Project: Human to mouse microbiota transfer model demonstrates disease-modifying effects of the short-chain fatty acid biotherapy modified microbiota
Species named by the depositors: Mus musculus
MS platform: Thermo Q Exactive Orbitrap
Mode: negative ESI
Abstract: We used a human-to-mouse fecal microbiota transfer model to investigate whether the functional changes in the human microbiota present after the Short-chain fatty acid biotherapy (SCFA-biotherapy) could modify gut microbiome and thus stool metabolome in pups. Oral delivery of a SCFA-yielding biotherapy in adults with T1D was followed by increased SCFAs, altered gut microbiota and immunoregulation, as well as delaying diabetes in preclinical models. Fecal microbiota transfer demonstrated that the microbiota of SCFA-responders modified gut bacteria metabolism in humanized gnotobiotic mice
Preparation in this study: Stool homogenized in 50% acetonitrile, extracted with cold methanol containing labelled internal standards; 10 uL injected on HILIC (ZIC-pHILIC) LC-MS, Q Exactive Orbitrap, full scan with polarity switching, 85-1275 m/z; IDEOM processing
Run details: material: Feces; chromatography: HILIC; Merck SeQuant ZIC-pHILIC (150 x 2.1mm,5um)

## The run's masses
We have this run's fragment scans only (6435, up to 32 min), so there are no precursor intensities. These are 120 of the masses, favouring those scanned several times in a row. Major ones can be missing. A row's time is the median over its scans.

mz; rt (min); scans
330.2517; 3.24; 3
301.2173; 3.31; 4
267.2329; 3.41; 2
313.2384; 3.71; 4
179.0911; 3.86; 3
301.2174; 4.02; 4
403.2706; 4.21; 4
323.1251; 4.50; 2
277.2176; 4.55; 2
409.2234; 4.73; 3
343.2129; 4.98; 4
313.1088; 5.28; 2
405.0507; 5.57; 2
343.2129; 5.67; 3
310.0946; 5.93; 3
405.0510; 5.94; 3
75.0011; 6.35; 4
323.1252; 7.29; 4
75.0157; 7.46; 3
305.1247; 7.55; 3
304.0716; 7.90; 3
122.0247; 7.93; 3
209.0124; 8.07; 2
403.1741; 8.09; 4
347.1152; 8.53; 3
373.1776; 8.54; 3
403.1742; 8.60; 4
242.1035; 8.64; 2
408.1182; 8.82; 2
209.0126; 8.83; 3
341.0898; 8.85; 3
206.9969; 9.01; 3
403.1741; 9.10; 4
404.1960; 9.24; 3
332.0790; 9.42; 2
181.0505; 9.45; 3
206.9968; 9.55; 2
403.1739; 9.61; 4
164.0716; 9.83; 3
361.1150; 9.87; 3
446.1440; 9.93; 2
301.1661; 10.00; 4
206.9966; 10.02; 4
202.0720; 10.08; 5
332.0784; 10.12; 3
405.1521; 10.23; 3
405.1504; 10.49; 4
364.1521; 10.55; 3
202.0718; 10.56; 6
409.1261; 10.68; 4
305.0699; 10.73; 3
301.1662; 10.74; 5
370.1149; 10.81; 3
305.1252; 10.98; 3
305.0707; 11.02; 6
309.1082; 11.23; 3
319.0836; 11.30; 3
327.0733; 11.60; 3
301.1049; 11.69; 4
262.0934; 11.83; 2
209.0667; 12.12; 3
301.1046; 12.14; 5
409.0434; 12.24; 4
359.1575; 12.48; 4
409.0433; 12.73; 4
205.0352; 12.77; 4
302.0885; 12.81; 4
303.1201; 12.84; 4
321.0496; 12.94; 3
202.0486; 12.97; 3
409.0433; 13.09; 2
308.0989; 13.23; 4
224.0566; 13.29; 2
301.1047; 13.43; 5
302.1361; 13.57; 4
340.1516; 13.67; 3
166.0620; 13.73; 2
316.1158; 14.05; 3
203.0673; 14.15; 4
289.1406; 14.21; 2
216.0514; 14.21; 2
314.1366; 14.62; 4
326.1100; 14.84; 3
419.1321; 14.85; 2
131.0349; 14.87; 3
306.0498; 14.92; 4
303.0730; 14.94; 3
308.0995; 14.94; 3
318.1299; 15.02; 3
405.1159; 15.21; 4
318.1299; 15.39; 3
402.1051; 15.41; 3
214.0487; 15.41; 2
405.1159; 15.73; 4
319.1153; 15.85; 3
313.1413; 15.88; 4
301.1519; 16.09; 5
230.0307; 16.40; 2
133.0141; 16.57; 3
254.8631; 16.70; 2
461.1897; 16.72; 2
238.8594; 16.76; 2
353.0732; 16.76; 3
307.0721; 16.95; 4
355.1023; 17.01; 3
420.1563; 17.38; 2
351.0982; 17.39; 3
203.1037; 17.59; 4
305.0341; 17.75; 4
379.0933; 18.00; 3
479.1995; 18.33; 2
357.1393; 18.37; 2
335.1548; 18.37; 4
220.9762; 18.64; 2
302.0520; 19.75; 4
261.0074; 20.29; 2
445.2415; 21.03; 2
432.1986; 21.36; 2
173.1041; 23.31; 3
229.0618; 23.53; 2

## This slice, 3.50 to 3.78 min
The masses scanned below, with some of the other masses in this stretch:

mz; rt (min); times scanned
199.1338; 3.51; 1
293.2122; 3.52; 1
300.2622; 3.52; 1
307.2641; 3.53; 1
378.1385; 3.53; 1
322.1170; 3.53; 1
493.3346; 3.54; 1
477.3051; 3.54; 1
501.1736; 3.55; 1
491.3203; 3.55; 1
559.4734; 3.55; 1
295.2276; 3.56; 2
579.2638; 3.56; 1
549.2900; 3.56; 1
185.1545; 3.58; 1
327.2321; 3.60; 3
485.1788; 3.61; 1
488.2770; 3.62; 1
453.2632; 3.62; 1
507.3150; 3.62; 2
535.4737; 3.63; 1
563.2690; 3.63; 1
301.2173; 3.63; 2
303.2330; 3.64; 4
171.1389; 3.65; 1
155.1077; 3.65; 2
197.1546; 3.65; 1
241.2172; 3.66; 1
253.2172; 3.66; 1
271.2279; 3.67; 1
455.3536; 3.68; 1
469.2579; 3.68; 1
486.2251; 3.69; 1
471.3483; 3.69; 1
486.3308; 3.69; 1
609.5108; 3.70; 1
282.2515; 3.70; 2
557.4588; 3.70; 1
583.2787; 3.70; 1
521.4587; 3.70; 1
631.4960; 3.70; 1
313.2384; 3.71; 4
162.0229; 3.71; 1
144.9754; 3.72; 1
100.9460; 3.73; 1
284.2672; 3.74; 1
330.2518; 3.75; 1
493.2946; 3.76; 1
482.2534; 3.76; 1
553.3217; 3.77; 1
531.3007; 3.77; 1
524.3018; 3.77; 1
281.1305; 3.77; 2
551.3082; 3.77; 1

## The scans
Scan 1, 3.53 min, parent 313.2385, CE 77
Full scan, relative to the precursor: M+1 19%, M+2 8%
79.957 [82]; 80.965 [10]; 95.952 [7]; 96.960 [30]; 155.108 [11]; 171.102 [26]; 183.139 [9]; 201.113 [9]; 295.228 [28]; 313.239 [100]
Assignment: Composition C18H33O4-; not identified further.

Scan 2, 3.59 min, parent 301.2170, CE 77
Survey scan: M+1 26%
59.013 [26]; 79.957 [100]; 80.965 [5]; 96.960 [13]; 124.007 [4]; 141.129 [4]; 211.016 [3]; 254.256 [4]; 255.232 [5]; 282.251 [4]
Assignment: Best ion formula, uncertain: C20H29O2-.

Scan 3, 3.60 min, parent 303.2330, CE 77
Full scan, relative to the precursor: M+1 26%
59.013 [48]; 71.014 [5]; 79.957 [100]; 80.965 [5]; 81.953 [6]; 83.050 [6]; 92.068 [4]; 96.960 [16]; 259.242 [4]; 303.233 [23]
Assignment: Best ion formula, uncertain: C20H31O2-. Much of the strong signal is not assigned to this ion.

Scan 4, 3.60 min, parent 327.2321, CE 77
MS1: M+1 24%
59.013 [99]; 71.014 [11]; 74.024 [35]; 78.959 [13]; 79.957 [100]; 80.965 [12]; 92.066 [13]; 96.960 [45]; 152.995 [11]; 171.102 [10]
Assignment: Best ion formula, uncertain: C22H31O2-. Much of the strong signal is not assigned to this ion.

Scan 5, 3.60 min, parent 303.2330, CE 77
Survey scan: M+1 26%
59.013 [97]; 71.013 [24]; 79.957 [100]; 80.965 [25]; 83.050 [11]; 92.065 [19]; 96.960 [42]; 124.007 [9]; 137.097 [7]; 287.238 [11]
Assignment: Best ion formula, uncertain: C20H31O2-. Much of the strong signal is not assigned to this ion.

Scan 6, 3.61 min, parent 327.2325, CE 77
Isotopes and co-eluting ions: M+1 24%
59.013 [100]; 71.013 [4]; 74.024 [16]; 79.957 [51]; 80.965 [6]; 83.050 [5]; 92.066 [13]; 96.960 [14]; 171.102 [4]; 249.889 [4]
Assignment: A weak lead: FA 22:6, C22H32O2, [M-H]-.
Fragment ions:
- 83.050 C5H7O-
- 71.013 C3H3O2-
- 59.013 C2H3O2-

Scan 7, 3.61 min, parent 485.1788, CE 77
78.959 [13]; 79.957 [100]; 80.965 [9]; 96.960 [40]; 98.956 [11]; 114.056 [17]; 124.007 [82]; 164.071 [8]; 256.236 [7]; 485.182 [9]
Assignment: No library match. No formula scored well. Small ions: 114.056 C5H8NO2-. The spectrum may be mixed.

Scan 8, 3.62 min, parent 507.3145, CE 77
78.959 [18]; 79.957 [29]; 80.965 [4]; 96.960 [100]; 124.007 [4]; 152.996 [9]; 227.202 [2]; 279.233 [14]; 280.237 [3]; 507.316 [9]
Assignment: Likely formula C29H48O5S ([M-H]-, ion C29H47O5S-).
Fragment ions:
- 507.316 C29H47O5S- (precursor)
- 279.233 C18H31O2-
- 96.960 HO4S-

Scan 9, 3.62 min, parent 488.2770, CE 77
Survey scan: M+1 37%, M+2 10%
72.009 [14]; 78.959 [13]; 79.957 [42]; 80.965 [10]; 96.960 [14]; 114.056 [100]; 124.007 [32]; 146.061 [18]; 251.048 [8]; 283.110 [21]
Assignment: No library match. No formula scored well. Small ions: 114.056 C5H8NO2-, 72.009 C2H2NO2-.

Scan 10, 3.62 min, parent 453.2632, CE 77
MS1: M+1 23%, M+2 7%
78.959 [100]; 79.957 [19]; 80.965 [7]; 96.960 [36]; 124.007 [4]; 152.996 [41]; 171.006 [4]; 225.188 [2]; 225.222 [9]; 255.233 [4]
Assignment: Likely formula C21H43O8P ([M-H]-, ion C21H42O8P-).
Fragment ions:
- 225.222 C15H29O-
- 171.006 C3H8O6P-
- 152.996 C3H6O5P-
- 78.959 O3P-

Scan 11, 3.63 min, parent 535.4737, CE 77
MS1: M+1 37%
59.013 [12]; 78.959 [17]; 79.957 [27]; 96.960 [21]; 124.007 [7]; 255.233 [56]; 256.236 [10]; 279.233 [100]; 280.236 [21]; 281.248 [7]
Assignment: Best ion formula, uncertain: C34H63O4-.
Fragment ions:
- 281.248 C18H33O2-
- 279.233 C18H31O2-
- 255.233 C16H31O2-
- 59.013 C2H3O2-

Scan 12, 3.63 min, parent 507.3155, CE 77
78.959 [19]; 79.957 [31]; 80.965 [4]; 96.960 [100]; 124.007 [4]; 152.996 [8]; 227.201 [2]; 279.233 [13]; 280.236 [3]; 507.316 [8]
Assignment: Likely formula C29H48O5S ([M-H]-, ion C29H47O5S-).
Fragment ions:
- 507.316 C29H47O5S- (precursor)
- 279.233 C18H31O2-
- 96.960 HO4S-

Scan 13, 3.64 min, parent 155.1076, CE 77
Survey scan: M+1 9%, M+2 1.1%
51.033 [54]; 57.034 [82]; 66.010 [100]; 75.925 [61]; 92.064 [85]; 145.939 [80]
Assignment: Likely formula C9H16O2 ([M-H]-, ion C9H15O2-).

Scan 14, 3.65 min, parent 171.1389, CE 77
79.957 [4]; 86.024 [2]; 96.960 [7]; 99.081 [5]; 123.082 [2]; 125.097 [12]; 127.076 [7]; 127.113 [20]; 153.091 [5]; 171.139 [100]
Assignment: Best ion formula, uncertain: C10H19O2-. The call may need more than this one scan. The spectrum may be mixed.
Fragment ions:
- 171.139 C10H19O2- (precursor)
- 127.113 C8H15O- (loss of C2H4O)
- 127.076 C7H11O2- (loss of C3H8)
- 125.097 C8H13O- (loss of C2H6O)
- 123.082 C8H11O-
- 99.081 C6H11O- (loss of C4H8O)
Ranked candidates for C10H20O2 [M-H]-:
- Capric acid, CCCCCCCCCC(=O)O (0.09)
- none of these (0.91)

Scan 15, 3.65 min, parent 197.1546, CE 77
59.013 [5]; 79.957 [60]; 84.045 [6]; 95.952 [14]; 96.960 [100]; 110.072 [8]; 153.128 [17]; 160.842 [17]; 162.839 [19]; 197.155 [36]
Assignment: Composition C12H21O2-; not identified further. Much of the strong signal is not assigned to this ion. The spectrum may be mixed.

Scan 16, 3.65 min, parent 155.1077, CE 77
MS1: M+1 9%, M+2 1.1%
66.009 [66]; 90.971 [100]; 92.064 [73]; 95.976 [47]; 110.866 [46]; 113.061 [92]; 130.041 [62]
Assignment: Best ion formula, uncertain: C9H15O2-. Much of the strong signal is not assigned to this ion.

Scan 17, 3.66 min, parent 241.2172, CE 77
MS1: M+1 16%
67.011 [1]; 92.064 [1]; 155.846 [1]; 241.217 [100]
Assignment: Likely formula C15H30O2 ([M-H]-, ion C15H29O2-).

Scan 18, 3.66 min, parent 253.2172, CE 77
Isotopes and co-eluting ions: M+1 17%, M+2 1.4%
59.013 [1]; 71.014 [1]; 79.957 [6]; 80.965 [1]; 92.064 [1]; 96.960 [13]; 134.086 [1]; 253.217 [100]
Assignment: Composition C16H29O2-; not identified further.

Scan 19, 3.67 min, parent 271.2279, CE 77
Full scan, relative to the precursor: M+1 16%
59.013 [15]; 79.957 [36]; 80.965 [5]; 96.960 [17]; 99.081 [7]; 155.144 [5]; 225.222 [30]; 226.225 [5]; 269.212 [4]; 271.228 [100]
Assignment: Composition C16H31O3-; not identified further.

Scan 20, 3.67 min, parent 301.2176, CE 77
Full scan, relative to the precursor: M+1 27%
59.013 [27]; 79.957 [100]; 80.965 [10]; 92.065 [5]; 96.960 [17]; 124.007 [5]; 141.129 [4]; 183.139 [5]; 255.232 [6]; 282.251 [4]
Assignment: Best ion formula, uncertain: C20H29O2-.

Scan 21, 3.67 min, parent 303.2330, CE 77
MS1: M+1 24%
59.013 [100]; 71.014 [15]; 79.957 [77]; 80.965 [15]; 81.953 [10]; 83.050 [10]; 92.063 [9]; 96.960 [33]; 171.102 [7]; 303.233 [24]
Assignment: Probably FA 20:4, C20H32O2, as [M-H]-.

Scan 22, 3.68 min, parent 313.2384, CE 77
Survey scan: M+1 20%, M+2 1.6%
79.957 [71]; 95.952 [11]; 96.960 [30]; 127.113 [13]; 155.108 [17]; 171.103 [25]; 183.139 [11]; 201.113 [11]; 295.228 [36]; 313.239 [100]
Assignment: Composition C18H33O4-; not identified further.

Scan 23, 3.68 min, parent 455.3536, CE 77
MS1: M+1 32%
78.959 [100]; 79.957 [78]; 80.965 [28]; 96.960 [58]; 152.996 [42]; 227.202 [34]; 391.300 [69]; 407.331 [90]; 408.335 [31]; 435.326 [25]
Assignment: Composition C30H47O3-; not identified further. Much of the strong signal is not assigned to this ion.

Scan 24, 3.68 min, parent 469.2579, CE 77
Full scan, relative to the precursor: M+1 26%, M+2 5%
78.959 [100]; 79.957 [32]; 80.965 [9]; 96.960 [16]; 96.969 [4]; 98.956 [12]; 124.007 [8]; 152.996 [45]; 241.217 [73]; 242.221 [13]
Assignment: Lipid: LPG 15:0 (C21H43O9P, [M-H]-). Branching and the place of the chain on the backbone are not determined.
Fragment ions:
- 241.217 C15H29O2-
- 152.996 C3H6O5P-
- 96.969 H2O4P-
- 78.959 O3P-

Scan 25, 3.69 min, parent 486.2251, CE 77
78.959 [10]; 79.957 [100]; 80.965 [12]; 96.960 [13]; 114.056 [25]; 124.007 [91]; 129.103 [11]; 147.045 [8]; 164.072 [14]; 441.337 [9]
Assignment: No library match. No formula scored well. Small ions: 129.103 C6H13N2O-, 114.056 C5H8NO2-. The spectrum may be mixed.

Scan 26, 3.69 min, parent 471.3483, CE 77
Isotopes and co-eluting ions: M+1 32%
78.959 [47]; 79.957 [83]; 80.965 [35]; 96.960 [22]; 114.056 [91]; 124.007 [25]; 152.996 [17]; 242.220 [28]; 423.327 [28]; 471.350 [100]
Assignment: Likely formula C30H48O4 ([M-H]-, ion C30H47O4-). Much of the strong signal is not assigned to this ion.

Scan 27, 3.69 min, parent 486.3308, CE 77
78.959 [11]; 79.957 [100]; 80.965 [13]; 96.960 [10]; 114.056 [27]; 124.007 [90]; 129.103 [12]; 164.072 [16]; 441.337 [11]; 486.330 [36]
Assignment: Composition C30H45O5-; not identified further. What was isolated is the M+1 isotope of that ion. The spectrum may be mixed.

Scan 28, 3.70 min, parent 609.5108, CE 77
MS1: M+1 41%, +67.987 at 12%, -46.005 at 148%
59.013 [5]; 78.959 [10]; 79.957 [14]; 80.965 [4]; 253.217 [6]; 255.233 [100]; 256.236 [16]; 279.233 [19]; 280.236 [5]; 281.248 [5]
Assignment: Best ion formula, uncertain: C37H69O6-.
Fragment ions:
- 281.248 C18H33O2-
- 279.233 C18H31O2-
- 255.233 C16H31O2-
- 253.217 C16H29O2-
- 59.013 C2H3O2-

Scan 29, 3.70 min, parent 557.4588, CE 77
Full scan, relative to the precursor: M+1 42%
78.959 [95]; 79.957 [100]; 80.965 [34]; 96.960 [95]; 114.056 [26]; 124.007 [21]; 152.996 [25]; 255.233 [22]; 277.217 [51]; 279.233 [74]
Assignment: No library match. No formula scored well. Small ions: 114.056 C5H8NO2-.

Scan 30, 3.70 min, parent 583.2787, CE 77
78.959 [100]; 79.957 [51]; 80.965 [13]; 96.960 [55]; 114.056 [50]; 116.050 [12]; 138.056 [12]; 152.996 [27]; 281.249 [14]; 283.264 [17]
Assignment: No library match. No formula scored well. Small ions: 138.056 C7H8NO2-, 116.050 C8H6N-, 114.056 C5H8NO2-. The spectrum may be mixed.

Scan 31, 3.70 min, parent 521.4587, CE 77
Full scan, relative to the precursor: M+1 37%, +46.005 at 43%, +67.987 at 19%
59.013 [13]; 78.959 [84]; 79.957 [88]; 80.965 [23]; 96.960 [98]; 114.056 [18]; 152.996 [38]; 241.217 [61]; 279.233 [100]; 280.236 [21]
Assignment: Best ion formula, uncertain: C33H61O4-. Much of the strong signal is not assigned to this ion.

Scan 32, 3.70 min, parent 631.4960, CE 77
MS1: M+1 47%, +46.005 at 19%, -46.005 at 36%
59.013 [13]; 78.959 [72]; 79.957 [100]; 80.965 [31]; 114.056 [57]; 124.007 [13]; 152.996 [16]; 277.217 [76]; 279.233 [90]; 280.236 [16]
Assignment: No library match. No formula scored well. Small ions: 114.056 C5H8NO2-, 59.013 C2H3O2-.

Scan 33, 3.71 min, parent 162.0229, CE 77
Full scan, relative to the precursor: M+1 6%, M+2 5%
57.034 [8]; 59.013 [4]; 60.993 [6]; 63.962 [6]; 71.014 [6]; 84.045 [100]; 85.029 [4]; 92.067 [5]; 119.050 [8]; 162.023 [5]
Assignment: Composition C5H8NO3S-; not identified further.
Fragment ions:
- 162.023 C5H8NO3S- (precursor)
- 84.045 C4H6NO- (loss of CH2O2S)
- 71.014 C3H3O2- (loss of C2H5NOS)
- 60.993 CHO3-
- 59.013 C2H3O2-
- 57.034 C3H5O-

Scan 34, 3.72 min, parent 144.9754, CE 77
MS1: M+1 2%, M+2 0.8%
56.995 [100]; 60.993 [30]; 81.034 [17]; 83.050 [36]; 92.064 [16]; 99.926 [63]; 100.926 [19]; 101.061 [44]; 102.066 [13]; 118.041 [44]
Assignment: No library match. No formula scored well.

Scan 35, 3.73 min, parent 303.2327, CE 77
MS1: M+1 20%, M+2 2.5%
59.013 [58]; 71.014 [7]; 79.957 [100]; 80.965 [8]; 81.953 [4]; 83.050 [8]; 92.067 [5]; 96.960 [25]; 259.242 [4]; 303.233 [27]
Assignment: Best ion formula, uncertain: C20H31O2-. Much of the strong signal is not assigned to this ion.

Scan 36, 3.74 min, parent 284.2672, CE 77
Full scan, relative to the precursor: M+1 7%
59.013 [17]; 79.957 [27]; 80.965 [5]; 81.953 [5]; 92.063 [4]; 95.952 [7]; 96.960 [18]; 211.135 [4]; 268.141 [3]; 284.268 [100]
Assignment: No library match. No formula scored well. Small ions: 59.013 C2H3O2-.

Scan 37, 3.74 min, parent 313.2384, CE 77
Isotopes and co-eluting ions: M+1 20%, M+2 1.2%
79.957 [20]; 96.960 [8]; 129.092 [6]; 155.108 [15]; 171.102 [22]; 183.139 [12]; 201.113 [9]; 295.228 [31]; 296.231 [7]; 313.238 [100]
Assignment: Composition C18H33O4-; not identified further.
Fragment ions:
- 313.238 C18H33O4- (precursor)
- 295.228 C18H31O3- (loss of H2O)
- 201.113 C10H17O4-
- 183.139 C11H19O2-
- 171.102 C9H15O3-
- 155.108 C9H15O2-
- 129.092 C7H13O2-

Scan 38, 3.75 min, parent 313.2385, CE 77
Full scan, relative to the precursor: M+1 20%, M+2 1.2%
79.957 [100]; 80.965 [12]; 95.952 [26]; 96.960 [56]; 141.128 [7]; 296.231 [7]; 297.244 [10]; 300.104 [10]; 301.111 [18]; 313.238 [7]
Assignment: Best ion formula, uncertain: C18H33O4-. Much of the strong signal is not assigned to this ion.

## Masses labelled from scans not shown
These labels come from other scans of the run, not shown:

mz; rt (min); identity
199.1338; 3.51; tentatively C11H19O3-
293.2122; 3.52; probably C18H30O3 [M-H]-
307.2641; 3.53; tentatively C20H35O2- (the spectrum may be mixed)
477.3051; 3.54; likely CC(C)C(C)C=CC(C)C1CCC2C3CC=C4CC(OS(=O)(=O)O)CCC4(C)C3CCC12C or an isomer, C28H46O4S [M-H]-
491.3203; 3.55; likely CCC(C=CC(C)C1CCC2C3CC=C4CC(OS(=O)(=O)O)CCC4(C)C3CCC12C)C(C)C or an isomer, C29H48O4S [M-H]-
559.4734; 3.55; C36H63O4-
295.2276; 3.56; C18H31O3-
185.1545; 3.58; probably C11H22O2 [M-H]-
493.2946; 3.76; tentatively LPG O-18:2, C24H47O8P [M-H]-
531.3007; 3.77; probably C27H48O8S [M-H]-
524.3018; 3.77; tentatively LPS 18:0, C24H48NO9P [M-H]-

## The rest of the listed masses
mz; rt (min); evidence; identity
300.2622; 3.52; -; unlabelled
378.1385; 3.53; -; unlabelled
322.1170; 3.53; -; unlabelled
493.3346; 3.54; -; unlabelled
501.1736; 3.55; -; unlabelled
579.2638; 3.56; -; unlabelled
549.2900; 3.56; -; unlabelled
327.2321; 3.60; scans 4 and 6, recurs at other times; tentatively FA 22:6, C22H32O2 [M-H]- (perhaps background, or a peak's tail)
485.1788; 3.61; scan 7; unlabelled
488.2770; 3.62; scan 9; unlabelled
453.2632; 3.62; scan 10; probably C21H43O8P [M-H]-
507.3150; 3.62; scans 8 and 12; probably C29H48O5S [M-H]-
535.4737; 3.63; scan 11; tentatively C34H63O4-
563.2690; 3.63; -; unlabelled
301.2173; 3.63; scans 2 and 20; tentatively C20H29O2-
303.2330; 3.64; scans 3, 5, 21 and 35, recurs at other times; likely FA 20:4, C20H32O2 [M-H]- (perhaps background, or a peak's tail)
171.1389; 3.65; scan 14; tentatively C10H19O2- (the spectrum may be mixed)
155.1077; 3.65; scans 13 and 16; probably C9H16O2 [M-H]-
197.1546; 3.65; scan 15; probably C12H21O2- (the spectrum may be mixed)
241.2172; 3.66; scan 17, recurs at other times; probably C15H30O2 [M-H]- (perhaps background, or a peak's tail)
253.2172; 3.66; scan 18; probably C16H29O2-
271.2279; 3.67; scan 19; probably C16H31O3-
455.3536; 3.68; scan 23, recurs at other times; probably C30H47O3- (the spectrum may be mixed) (perhaps background, or a peak's tail)
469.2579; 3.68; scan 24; LPG 15:0, C21H43O9P [M-H]-
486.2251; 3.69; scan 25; unlabelled
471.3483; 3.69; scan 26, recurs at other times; probably C30H48O4 [M-H]- (the spectrum may be mixed) (perhaps background, or a peak's tail)
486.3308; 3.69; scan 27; perhaps an isotope peak of C30H45O5-
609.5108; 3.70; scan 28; tentatively C37H69O6-
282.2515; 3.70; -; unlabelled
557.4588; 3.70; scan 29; unlabelled
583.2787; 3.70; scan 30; unlabelled
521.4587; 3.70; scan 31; tentatively C33H61O4- (the spectrum may be mixed)
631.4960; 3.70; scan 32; unlabelled
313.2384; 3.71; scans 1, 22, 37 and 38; probably C18H33O4-
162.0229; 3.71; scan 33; C5H8NO3S-
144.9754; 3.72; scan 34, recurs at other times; unlabelled (perhaps background, or a peak's tail)
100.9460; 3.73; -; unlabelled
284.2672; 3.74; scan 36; unlabelled
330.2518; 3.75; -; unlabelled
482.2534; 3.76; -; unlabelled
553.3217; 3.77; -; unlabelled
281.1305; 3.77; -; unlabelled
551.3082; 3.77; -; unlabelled